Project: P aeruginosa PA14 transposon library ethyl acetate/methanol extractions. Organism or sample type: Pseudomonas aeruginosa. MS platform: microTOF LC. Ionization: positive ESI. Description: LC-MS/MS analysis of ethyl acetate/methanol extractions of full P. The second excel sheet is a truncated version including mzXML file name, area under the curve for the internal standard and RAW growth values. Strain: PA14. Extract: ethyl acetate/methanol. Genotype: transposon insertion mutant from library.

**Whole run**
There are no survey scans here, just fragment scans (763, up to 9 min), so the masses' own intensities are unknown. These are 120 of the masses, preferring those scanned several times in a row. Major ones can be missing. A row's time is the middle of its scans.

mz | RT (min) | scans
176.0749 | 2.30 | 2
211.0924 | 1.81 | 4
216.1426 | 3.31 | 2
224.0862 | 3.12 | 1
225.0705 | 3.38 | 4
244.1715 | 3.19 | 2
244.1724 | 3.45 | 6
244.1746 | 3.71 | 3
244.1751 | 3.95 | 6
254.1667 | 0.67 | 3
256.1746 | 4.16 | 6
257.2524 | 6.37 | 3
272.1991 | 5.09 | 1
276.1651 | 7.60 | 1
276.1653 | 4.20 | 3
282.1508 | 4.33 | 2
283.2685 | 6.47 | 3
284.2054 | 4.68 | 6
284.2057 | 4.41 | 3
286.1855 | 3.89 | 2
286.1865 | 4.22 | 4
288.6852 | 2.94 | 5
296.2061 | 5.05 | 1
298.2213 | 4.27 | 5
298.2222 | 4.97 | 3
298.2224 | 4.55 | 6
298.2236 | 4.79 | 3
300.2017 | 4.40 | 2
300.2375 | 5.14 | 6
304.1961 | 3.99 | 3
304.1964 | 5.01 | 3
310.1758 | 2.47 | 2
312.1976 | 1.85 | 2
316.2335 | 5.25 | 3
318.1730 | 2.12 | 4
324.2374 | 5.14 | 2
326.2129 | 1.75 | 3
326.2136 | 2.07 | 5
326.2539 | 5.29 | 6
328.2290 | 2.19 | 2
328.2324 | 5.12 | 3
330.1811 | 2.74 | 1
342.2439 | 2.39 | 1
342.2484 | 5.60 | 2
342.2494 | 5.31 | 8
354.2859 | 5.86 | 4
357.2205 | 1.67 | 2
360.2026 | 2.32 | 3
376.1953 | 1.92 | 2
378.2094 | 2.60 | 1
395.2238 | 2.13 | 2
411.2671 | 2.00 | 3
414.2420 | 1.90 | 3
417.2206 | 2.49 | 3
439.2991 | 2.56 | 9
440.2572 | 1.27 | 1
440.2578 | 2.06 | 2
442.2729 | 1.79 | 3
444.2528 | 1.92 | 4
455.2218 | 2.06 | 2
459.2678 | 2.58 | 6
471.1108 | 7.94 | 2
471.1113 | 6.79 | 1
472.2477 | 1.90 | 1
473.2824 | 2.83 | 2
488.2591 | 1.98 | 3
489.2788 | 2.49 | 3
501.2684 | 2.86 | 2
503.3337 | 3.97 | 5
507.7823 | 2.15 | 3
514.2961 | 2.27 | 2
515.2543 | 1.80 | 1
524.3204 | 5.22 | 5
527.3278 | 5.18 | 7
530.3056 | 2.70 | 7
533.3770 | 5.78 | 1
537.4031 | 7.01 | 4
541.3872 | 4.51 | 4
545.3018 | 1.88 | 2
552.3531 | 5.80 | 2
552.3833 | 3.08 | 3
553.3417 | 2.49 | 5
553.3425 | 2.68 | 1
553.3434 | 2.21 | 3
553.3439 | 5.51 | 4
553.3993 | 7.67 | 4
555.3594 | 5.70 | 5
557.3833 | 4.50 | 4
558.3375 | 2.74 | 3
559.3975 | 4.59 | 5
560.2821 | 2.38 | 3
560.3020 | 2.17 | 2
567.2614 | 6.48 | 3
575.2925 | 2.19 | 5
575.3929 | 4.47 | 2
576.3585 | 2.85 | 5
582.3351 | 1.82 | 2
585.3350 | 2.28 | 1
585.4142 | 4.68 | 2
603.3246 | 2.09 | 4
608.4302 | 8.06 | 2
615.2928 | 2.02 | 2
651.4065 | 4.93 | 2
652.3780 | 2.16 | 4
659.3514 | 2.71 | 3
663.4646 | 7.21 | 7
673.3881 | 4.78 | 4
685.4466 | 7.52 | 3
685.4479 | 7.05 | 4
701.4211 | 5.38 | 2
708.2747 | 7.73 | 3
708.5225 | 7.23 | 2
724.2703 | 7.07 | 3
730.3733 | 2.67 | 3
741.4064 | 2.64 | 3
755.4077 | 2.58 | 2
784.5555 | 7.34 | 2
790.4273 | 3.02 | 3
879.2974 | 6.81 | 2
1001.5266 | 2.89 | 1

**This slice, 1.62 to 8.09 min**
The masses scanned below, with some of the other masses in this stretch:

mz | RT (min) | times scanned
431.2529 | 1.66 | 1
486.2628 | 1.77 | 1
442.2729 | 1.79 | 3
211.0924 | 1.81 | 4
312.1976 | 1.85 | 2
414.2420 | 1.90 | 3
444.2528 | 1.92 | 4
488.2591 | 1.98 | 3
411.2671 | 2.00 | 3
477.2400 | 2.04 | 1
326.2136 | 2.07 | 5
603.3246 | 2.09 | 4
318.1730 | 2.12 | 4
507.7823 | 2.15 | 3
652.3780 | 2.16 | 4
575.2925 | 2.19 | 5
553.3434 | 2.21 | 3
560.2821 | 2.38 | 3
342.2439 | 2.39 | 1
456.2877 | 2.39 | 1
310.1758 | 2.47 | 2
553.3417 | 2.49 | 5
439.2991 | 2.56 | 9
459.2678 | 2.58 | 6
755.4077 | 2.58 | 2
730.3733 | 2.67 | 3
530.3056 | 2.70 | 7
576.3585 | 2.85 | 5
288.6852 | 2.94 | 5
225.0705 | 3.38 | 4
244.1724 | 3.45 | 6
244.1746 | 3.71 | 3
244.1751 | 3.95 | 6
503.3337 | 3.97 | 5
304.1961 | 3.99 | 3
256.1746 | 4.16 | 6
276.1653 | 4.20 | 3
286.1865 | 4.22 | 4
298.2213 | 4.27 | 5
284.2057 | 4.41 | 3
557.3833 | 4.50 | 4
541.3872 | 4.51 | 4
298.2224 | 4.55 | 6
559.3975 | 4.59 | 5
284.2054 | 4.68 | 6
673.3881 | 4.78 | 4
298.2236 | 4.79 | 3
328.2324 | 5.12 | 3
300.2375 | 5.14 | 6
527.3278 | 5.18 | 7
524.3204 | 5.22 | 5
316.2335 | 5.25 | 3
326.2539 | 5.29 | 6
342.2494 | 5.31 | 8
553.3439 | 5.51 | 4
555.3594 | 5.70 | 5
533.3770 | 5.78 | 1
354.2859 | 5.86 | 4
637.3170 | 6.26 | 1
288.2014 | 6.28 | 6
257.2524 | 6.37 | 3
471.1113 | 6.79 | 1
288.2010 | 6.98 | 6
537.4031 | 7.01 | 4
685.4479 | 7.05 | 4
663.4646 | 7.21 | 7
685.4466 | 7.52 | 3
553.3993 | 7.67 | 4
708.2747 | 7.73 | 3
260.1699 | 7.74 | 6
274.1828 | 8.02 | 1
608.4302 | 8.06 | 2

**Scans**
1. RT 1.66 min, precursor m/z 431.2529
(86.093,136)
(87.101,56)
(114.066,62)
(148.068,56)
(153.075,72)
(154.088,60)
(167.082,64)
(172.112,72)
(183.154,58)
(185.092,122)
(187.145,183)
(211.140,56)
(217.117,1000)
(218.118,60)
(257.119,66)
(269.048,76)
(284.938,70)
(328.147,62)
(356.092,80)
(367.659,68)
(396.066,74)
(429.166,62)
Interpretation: C19H35N4O7+; most likely C19H34N4O7 as [M+H]+. No structure assigned. Likely class: Polypeptides. A better scan would help confirm this.
Assigned peaks: 114.066: C4H8N3O+; 167.082: C8H11N2O2+; 172.112: C12H14N+; 185.092: C8H13N2O3+; 187.145: C9H19N2O2+; 211.140: C6H19N4O4+; 217.117: C9H17N2O4+; 257.119: C16H17O3+; 328.147: C14H22N3O6+ (C5H13NO lost)

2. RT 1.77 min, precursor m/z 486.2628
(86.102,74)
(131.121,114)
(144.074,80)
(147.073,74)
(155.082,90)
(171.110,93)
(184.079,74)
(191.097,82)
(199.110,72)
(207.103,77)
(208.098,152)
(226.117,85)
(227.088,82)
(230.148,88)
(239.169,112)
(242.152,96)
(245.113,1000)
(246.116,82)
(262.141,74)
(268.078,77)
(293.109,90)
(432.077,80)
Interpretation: C21H36N5O8+; most likely C21H35N5O8 as [M+H]+. No structure assigned. A better scan would help confirm this.
Possible structures for C21H35N5O8 [M+H]+ (probability): CC(C)CC(N)C(=O)NC(CCC(N)=O)C(=O)N1CCCC1C(=O)NC(CCC(=O)O)C(=O)O (in silico): 0.07; CCC(C)C(N)C(=O)NC(CCC(N)=O)C(=O)N1CCCC1C(=O)NC(CCC(=O)O)C(=O)O (in silico): 0.05; none of these: 0.88
Assigned peaks: 155.082: C7H11N2O2+; 207.103: C12H15O3+; 208.098: C11H14NO3+; 227.088: C6H15N2O7+; 230.148: C10H20N3O3+; 239.169: C8H23N4O4+; 245.113: C10H17N2O5+; 268.078: C7H14N3O8+; 293.109: C9H17N4O7+ (C12H19NO lost)

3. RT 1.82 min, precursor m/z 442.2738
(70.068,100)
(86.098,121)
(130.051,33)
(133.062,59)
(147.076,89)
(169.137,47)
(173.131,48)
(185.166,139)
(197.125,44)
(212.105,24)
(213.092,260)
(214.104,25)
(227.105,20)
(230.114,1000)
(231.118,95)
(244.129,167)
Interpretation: C20H36N5O6+; most likely C20H35N5O6 as [M+H]+. No structure assigned.
Possible structures for C20H35N5O6 [M+H]+ (probability): CCC(C)C(N)C(=O)NC(C(=O)N1CCCC1C(=O)NC(CC(N)=O)C(=O)O)C(C)C (in silico): 0.06; CC(C)CC(N)C(=O)NC(C(=O)N1CCCC1C(=O)NC(CC(N)=O)C(=O)O)C(C)C (in silico): 0.04; none of these: 0.90
Assigned peaks: 86.098: C5H12N+; 133.062: C4H9N2O3+; 147.076: C5H11N2O3+; 173.131: C13H17+; 185.166: C10H21N2O+; 197.125: C5H17N4O4+; 213.092: C14H13O2+; 230.114: C9H16N3O4+; 244.129: C10H18N3O4+ (C10H18N2O2 lost)

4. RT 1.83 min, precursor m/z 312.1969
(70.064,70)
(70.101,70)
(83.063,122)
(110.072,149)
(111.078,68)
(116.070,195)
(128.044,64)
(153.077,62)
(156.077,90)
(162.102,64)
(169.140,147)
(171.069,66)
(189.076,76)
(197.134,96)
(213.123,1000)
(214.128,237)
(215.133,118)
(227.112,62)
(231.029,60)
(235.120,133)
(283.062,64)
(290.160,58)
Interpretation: Ion formula probably C20H26NO2+. A better scan would help confirm this. Much of the strong signal is not assigned to this ion.

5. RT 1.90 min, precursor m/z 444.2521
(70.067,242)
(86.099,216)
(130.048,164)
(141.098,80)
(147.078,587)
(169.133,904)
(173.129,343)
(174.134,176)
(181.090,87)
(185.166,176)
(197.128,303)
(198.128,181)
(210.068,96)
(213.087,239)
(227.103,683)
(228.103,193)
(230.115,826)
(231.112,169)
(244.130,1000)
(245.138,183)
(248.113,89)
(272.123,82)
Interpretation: C19H34N5O7+; most likely C19H33N5O7 as [M+H]+. No structure assigned.
Assigned peaks: 70.067: C4H8N+; 147.078: C5H11N2O3+; 169.133: C9H17N2O+; 173.129: C8H17N2O2+; 174.134: C6H16N5O+; 185.166: C10H21N2O+; 197.128: C10H17N2O2+; 198.128: C14H16N+; 213.087: C9H13N2O4+; 227.103: C10H15N2O4+; 228.103: C14H14NO2+; 231.112: C13H15N2O2+; 244.130: C10H18N3O4+; 245.138: C12H21O5+ (C7H13N5O2 lost); 248.113: C10H18NO6+ (C9H16N4O lost); 272.123: C11H18N3O5+ (C8H16N2O2 lost)

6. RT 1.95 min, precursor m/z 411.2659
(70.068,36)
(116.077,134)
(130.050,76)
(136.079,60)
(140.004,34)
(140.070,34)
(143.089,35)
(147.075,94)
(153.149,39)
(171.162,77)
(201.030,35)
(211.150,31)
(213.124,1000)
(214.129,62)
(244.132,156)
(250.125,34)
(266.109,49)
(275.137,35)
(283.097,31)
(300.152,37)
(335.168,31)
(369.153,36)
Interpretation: Tentatively CC(C)C(N)C(=O)NC(C(=O)N1CCCC1C(=O)N1CCCC1C(=O)O)C(C)C or a related isomer (C20H34N4O5, [M+H]+). Likely class: Polypeptides. A better scan would help confirm this.
Assigned peaks: 130.050: C5H8NO3+; 147.075: C5H11N2O3+; 213.124: C10H17N2O3+ (C10H18N2O2 lost)

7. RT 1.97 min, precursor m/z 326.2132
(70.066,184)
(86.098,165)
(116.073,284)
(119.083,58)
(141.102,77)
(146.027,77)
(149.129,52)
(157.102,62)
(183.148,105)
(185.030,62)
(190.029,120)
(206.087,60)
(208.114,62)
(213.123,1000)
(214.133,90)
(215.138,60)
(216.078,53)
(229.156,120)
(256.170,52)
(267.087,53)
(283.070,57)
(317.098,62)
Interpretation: Ion formula probably C21H28NO2+. A better scan would help confirm this. Much of the strong signal is not assigned to this ion.

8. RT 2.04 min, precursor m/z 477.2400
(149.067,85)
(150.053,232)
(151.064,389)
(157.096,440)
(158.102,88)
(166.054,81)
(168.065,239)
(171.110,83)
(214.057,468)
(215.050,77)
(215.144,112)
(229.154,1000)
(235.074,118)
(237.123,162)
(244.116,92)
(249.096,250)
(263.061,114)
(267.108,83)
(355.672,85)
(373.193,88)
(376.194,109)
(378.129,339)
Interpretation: C20H37N4O7S+; most likely C20H36N4O7S as [M+H]+. No structure assigned. A better scan would help confirm this.
Possible structures for C20H36N4O7S [M+H]+ (probability): CCC(C)C(NC(=O)C1CCCN1C(=O)C(CCS(C)=O)NC(=O)C(N)C(C)O)C(=O)O (in silico): 0.07; CC(C)CC(NC(=O)C1CCCN1C(=O)C(CCS(C)=O)NC(=O)C(N)C(C)O)C(=O)O (in silico): 0.03; none of these: 0.90
Assigned peaks: 157.096: C7H13N2O2+; 166.054: C5H12NO3S+; 168.065: C8H10NO3+; 229.154: C11H21N2O3+; 237.123: C12H17N2O3+; 378.129: C14H24N3O7S+ (C6H13N lost)

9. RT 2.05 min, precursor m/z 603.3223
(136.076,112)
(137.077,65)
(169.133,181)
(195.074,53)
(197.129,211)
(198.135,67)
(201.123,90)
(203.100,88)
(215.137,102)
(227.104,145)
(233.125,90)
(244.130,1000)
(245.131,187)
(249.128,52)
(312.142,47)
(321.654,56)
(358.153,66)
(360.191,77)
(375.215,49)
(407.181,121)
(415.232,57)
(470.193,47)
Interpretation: Ion formula probably C29H43N6O8+. A better scan would help confirm this.
Possible structures for C29H42N6O8 [M+H]+ (probability): CC(C)C(N)C(=O)N1CCCC1C(=O)NC(Cc1ccc(O)cc1)C(=O)N1CCCC1C(=O)NC(CCC(N)=O)C(=O)O: 0.27; none of these: 0.73
Assigned peaks: 136.076: C8H10NO+; 169.133: C9H17N2O+; 197.129: C10H17N2O2+; 201.123: C9H17N2O3+; 233.125: C8H17N4O4+; 470.193: C24H28N3O7+ (C5H15N3O lost)

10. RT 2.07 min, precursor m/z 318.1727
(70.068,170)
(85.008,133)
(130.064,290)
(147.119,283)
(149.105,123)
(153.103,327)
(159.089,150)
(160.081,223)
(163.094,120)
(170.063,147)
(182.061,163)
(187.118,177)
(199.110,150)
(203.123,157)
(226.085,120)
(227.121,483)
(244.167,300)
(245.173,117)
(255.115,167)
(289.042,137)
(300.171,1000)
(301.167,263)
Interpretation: Ion formula probably C18H24NO4+. A better scan would help confirm this. Much of the strong signal is not assigned to this ion.

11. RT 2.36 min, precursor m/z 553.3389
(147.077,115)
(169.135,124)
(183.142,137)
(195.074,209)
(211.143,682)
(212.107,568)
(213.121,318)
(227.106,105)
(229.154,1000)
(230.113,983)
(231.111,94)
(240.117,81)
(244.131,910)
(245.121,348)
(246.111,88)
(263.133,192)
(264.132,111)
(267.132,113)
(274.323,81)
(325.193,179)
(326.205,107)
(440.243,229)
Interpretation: C26H45N6O7+; most likely C26H44N6O7 as [M+H]+. No structure assigned. A better scan would help confirm this.
Possible structures for C26H44N6O7 [M+H]+ (probability): CC(C)CC(N)C(=O)N1CCCC1C(=O)NC(C(=O)N1CCCC1C(=O)NC(CCC(N)=O)C(=O)O)C(C)C: 0.27; CCC(C)C(N)C(=O)N1CCCC1C(=O)NC(C(=O)N1CCCC1C(=O)NC(CCC(N)=O)C(=O)O)C(C)C (in silico): 0.06; none of these: 0.67
Assigned peaks: 147.077: C5H11N2O3+; 169.135: C9H17N2O+; 211.143: C11H19N2O2+; 212.107: C14H14NO+; 229.154: C11H21N2O3+; 230.113: C9H16N3O4+; 240.117: C7H18N3O6+; 263.133: C9H19N4O5+; 325.193: C13H29N2O7+

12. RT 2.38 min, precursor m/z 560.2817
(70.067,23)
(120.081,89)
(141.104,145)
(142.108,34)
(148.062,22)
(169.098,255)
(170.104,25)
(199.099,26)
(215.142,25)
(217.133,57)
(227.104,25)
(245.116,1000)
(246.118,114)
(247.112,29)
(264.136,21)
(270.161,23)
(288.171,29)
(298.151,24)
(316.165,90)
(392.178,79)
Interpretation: Likely CC(N)C(=O)N1CCCC1C(=O)NC(Cc1ccccc1)C(=O)N1CCCC1C(=O)NC(CCC(=O)O)C(=O)O or a close isomer (C27H37N5O8, [M+H]+).
Assigned peaks: 120.081: C8H10N+; 141.104: C7H13N2O+; 169.098: C8H13N2O2+; 217.133: C13H17N2O+; 245.116: C15H17O3+

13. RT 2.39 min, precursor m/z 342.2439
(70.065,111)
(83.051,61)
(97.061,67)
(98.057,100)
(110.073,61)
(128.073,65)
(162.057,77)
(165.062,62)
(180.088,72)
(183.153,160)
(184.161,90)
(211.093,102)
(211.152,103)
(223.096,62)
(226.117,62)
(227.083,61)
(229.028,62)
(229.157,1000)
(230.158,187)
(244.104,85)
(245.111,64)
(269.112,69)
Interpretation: Ion formula probably C22H32NO2+.
Assigned peaks: 70.065: C4H8N+; 162.057: C9H8NO2+ (C13H24 lost); 229.157: C16H21O+ (C6H11NO lost)

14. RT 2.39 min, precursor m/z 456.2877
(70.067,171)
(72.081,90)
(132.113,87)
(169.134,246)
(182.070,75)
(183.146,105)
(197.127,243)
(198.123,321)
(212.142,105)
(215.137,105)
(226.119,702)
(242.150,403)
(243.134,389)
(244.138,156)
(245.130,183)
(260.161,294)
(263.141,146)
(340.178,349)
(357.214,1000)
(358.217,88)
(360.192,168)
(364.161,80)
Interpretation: Ion formula probably C21H38N5O6+. A better scan would help confirm this.
Possible structures for C21H37N5O6 [M+H]+ (probability): CC(C)CC(NC(=O)C(CCC(N)=O)NC(=O)C1CCCN1C(=O)C(N)C(C)C)C(=O)O (in silico): 0.09; CCC(C)C(NC(=O)C(CCC(N)=O)NC(=O)C1CCCN1C(=O)C(N)C(C)C)C(=O)O (in silico): 0.03; none of these: 0.88
Assigned peaks: 72.081: C4H10N+; 132.113: C5H14N3O+; 169.134: C9H17N2O+; 182.070: C11H8N3+; 198.123: C9H16N3O2+; 212.142: C15H18N+; 226.119: C10H16N3O3+; 242.150: C11H20N3O3+; 243.134: C11H19N2O4+; 357.214: C16H29N4O5+ (C5H9NO lost); 360.192: C19H26N3O4+

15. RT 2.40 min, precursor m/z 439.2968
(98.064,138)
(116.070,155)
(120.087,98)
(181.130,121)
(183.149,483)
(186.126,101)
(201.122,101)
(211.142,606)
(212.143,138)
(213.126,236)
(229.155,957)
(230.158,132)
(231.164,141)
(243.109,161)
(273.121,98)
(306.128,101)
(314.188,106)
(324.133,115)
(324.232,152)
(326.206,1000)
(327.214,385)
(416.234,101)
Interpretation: C22H39N4O5+; most likely C22H38N4O5 as [M+H]+. No structure assigned. A better scan would help confirm this.
Assigned peaks: 116.070: C5H10NO2+; 181.130: C5H17N4O3+; 183.149: C10H19N2O+; 201.122: C9H17N2O3+; 229.155: C11H21N2O3+; 243.109: C9H15N4O4+ (C13H24O lost); 273.121: C10H17N4O5+ (C12H22 lost); 326.206: C16H28N3O4+ (C6H11NO lost); 327.214: C18H31O5+ (C4H8N4 lost)

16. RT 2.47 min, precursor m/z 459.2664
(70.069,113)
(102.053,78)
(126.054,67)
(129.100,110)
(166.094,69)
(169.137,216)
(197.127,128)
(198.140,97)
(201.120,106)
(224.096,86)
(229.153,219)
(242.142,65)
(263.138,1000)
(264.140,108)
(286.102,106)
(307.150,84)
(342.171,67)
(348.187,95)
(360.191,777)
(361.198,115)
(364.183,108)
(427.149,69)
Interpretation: Ion formula probably C24H35N4O5+. A better scan would help confirm this.
Assigned peaks: 126.054: C6H8NO2+; 229.153: C11H21N2O3+; 342.171: C20H24NO4+ (C4H11N3O lost); 360.191: C19H26N3O4+ (C5H9NO lost); 364.183: C18H26N3O5+ (C6H9N lost)

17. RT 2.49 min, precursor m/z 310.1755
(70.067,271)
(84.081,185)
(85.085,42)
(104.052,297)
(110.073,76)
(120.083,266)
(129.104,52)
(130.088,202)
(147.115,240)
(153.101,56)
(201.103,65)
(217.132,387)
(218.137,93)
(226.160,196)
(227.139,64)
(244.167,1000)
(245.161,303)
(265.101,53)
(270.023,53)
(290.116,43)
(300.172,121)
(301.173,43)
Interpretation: Ion formula probably C15H24N3O4+. The call may need more than this one scan.
Possible structures for C15H23N3O4 [M+H]+ (probability): Pro-Pro-Pro, O=C(O)C1CCCN1C(=O)C1CCCN1C(=O)C1CCCN1: 0.47; none of these: 0.53
Assigned peaks: 70.067: C4H8N+; 84.081: C5H10N+; 129.104: C6H13N2O+ (C9H11NO3 lost); 130.088: C6H12NO2+ (C9H12N2O2 lost); 147.115: C11H15+ (C4H9N3O4 lost); 153.101: C8H13N2O+ (C7H11NO3 lost); 201.103: C12H13N2O+; 217.132: C13H17N2O+ (C2H7NO3 lost); 227.139: C11H19N2O3+ (C4H5NO lost); 244.167: C11H22N3O3+ (C4H2O lost)

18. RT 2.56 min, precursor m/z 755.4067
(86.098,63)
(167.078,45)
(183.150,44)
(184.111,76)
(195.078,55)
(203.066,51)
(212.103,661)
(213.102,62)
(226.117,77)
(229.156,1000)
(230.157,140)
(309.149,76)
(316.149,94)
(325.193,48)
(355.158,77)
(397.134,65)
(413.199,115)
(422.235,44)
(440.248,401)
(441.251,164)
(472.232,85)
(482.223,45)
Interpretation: C33H55N8O12+; most likely C33H54N8O12 as [M+H]+. No structure assigned.
Assigned peaks: 86.098: C5H12N+; 183.150: C10H19N2O+; 184.111: C13H14N+; 195.078: C9H11N2O3+; 212.103: C9H14N3O3+; 213.102: C13H13N2O+; 226.117: C10H16N3O3+; 229.156: C11H21N2O3+

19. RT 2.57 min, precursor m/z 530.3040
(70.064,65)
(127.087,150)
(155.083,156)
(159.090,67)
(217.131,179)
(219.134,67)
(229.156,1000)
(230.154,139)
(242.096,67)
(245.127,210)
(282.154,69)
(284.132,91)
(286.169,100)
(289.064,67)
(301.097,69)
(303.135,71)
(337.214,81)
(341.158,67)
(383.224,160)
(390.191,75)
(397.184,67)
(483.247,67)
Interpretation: Tentatively CCC(C)C(NC(=O)C1CCCN1C(=O)CNC(=O)C1CCCN1C(=O)C(N)Cc1ccccc1)C(=O)O or a related isomer (C27H39N5O6, [M+H]+). A better scan would help confirm this.
Possible structures for C27H39N5O6 [M+H]+ (probability): CCC(C)C(NC(=O)C1CCCN1C(=O)CNC(=O)C1CCCN1C(=O)C(N)Cc1ccccc1)C(=O)O: 0.29; CC(C)CC(NC(=O)C1CCCN1C(=O)CNC(=O)C1CCCN1C(=O)C(N)Cc1ccccc1)C(=O)O (in silico): 0.07; CCC(C)C(NC(=O)C1CCCN1C(=O)C(Cc1ccccc1)NC(=O)C1CCCN1C(=O)CN)C(=O)O: 0.03; none of these: 0.61
Assigned peaks: 70.064: C4H8N+; 127.087: C6H11N2O+; 155.083: C7H11N2O2+; 219.134: C9H19N2O4+; 229.156: C11H21N2O3+; 230.154: C15H20NO+; 242.096: C18H12N+; 282.154: C12H20N5O3+; 303.135: C16H19N2O4+; 390.191: C21H28NO6+ (C6H12N4 lost); 397.184: C21H25N4O4+ (C6H15NO2 lost)

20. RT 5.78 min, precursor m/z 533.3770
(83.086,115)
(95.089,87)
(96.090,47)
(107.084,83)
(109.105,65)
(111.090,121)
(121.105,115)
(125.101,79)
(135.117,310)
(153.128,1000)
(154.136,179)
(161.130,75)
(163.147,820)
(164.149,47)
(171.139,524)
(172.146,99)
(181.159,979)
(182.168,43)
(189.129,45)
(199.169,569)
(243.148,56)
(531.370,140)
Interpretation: Tentatively CCCCCCCCCC(CC(=O)OC(CCCCCCC)CC(=O)O)OC1OC(C)C(O)C(O)C1O or a related isomer (C28H52O9, [M+H]+). Likely class: Fatty Acyls.
Possible structures for C28H52O9 [M+H]+ (probability): CCCCCCCCCC(CC(=O)OC(CCCCCCC)CC(=O)O)OC1OC(C)C(O)C(O)C1O: 0.26; CCCCCCCCCC(CC(=O)O)OC(=O)CC(CCCCCCC)OC1OC(C)C(O)C(O)C1O: 0.18; none of these: 0.56
Assigned peaks: 83.086: C6H11+; 107.084: C8H11+; 135.117: C10H15+; 153.128: C10H17O+; 163.147: C12H19+; 171.139: C10H19O2+; 181.159: C12H21O+; 189.129: C13H17O+; 199.169: C12H23O2+

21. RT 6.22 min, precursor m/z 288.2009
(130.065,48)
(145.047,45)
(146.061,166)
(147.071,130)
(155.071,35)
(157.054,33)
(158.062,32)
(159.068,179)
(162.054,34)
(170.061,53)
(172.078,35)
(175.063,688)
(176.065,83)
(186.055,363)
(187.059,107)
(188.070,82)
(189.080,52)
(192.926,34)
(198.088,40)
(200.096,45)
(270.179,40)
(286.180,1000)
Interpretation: Probably not a sample metabolite as such: calcium adduct ion, CaC17H30N+.

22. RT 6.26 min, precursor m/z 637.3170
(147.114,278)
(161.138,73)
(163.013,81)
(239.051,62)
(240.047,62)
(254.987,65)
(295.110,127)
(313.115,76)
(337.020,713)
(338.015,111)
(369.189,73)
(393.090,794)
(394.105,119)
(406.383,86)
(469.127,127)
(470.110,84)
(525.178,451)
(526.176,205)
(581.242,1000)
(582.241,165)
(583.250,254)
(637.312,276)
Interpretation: Ion formula probably C33H51O8P2+.
Possible structures for C33H50O8P2 [M+H]+ (probability): CC(C)(C)c1ccc(OP2(=O)OCC3(CO2)COP(=O)(Oc2ccc(C(C)(C)C)cc2C(C)(C)C)OC3)c(C(C)(C)C)c1: 0.47; none of these: 0.53
Assigned peaks: 393.090: C15H23O8P2+; 525.178: C25H35O8P2+ (C8H16 lost); 581.242: C29H43O8P2+ (C4H8 lost); 637.312: precursor

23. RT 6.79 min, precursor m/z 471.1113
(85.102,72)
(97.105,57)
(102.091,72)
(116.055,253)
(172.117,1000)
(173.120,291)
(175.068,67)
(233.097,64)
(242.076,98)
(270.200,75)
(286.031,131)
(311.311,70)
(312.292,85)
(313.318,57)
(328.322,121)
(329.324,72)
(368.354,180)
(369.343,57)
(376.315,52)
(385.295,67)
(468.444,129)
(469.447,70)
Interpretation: Ion formula probably C26H16N4NaO4+. Another ion of the same compound would help confirm this.

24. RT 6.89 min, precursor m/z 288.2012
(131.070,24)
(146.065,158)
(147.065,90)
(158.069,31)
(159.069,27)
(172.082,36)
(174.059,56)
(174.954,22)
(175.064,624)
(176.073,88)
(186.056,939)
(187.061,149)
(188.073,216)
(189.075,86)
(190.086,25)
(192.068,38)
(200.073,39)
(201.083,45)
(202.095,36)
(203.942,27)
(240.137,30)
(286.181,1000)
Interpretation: Probably not a sample metabolite as such: calcium adduct ion, CaC17H30N+.

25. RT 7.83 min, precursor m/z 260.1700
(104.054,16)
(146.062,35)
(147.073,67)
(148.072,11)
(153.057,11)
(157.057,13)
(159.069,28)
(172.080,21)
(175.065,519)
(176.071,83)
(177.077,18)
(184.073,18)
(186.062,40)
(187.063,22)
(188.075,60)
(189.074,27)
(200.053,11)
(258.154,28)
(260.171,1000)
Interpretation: Probably not a sample metabolite as such: calcium adduct ion, CaC15H26N+. A better scan would help confirm this.

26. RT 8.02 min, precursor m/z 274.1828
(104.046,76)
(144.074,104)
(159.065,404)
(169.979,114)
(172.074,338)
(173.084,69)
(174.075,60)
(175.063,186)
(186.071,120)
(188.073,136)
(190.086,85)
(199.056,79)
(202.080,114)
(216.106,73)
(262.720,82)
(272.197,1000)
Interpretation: Ion formula probably C17H24NO2+. A better scan would help confirm this. Much of the strong signal is not assigned to this ion.

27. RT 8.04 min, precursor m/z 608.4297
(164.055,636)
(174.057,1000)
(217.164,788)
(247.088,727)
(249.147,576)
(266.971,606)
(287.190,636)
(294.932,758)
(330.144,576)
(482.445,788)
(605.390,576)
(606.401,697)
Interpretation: Tentatively the lipid PC 23:0 (C31H62NO8P, [M+H]+). A better scan would help confirm this.
Assigned peaks: 164.055: C5H10NO5+; 174.057: C10H8NO2+; 249.147: C15H21O3+

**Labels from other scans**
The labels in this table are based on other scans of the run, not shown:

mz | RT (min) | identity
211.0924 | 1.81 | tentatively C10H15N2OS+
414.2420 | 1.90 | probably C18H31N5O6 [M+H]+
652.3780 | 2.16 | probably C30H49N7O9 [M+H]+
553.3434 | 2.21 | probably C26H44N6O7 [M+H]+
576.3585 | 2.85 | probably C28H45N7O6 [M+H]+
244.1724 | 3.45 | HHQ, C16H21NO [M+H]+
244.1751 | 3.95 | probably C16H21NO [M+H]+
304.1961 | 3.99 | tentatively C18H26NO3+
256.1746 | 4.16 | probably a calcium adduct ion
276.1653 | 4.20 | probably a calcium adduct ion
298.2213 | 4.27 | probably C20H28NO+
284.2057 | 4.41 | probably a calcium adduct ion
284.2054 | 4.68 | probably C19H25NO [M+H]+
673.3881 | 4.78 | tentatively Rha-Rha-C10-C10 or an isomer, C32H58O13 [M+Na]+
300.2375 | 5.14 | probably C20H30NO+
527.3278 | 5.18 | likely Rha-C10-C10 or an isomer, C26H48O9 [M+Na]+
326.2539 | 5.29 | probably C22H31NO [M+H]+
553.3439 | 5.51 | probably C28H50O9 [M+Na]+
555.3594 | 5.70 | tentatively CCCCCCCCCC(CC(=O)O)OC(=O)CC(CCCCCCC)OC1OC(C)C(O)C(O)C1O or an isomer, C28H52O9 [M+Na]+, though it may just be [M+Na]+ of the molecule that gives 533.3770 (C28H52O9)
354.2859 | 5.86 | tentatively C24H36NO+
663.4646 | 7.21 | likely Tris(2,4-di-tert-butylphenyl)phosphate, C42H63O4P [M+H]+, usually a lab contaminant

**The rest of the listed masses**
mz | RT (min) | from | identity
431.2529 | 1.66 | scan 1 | probably C19H34N4O7 [M+H]+
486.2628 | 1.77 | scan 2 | probably C21H35N5O8 [M+H]+
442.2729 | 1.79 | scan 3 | probably C20H35N5O6 [M+H]+
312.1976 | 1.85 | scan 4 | tentatively C20H26NO2+ (the spectrum may be mixed)
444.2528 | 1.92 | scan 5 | probably C19H33N5O7 [M+H]+
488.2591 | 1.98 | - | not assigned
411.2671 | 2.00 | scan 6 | tentatively CC(C)C(N)C(=O)NC(C(=O)N1CCCC1C(=O)N1CCCC1C(=O)O)C(C)C or an isomer, C20H34N4O5 [M+H]+
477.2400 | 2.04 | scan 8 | probably C20H36N4O7S [M+H]+
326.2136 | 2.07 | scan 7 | tentatively C21H28NO2+ (the spectrum may be mixed)
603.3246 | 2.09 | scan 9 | tentatively C29H43N6O8+
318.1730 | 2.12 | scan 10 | tentatively C18H24NO4+ (the spectrum may be mixed)
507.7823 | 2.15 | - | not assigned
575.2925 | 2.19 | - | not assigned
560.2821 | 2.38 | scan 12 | likely CC(N)C(=O)N1CCCC1C(=O)NC(Cc1ccccc1)C(=O)N1CCCC1C(=O)NC(CCC(=O)O)C(=O)O or an isomer, C27H37N5O8 [M+H]+
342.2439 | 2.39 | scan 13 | tentatively C22H32NO2+
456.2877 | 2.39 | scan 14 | tentatively C21H38N5O6+
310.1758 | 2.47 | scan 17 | tentatively C15H24N3O4+
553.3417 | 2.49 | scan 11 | probably C26H44N6O7 [M+H]+
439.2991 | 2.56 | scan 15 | probably C22H38N4O5 [M+H]+
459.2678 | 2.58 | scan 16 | tentatively C24H35N4O5+
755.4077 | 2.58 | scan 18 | probably C33H54N8O12 [M+H]+
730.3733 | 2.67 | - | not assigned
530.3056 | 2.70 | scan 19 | tentatively CCC(C)C(NC(=O)C1CCCN1C(=O)CNC(=O)C1CCCN1C(=O)C(N)Cc1ccccc1)C(=O)O or an isomer, C27H39N5O6 [M+H]+
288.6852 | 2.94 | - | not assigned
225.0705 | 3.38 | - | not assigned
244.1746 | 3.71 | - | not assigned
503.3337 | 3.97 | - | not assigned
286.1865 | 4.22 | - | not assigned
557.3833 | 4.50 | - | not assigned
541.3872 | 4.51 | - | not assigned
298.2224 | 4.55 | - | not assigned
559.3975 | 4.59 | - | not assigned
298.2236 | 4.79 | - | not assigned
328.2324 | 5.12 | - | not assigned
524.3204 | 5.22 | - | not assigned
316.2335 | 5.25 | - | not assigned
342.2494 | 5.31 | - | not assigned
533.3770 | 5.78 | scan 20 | tentatively CCCCCCCCCC(CC(=O)OC(CCCCCCC)CC(=O)O)OC1OC(C)C(O)C(O)C1O or an isomer, C28H52O9 [M+H]+
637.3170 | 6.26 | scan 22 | tentatively C33H51O8P2+
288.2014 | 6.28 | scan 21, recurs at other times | probably a calcium adduct ion (perhaps background, or a peak's tail)
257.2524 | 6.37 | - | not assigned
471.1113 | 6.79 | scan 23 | tentatively C26H16N4NaO4+
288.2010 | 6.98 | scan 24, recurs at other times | probably a calcium adduct ion (perhaps background, or a peak's tail)
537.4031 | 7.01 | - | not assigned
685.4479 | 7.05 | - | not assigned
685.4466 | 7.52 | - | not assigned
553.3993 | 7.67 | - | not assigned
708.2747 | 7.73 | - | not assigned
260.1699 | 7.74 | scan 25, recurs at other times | probably a calcium adduct ion (perhaps background, or a peak's tail)
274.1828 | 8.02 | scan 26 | tentatively C17H24NO2+ (the spectrum may be mixed)
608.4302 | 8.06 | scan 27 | tentatively PC 23:0, C31H62NO8P [M+H]+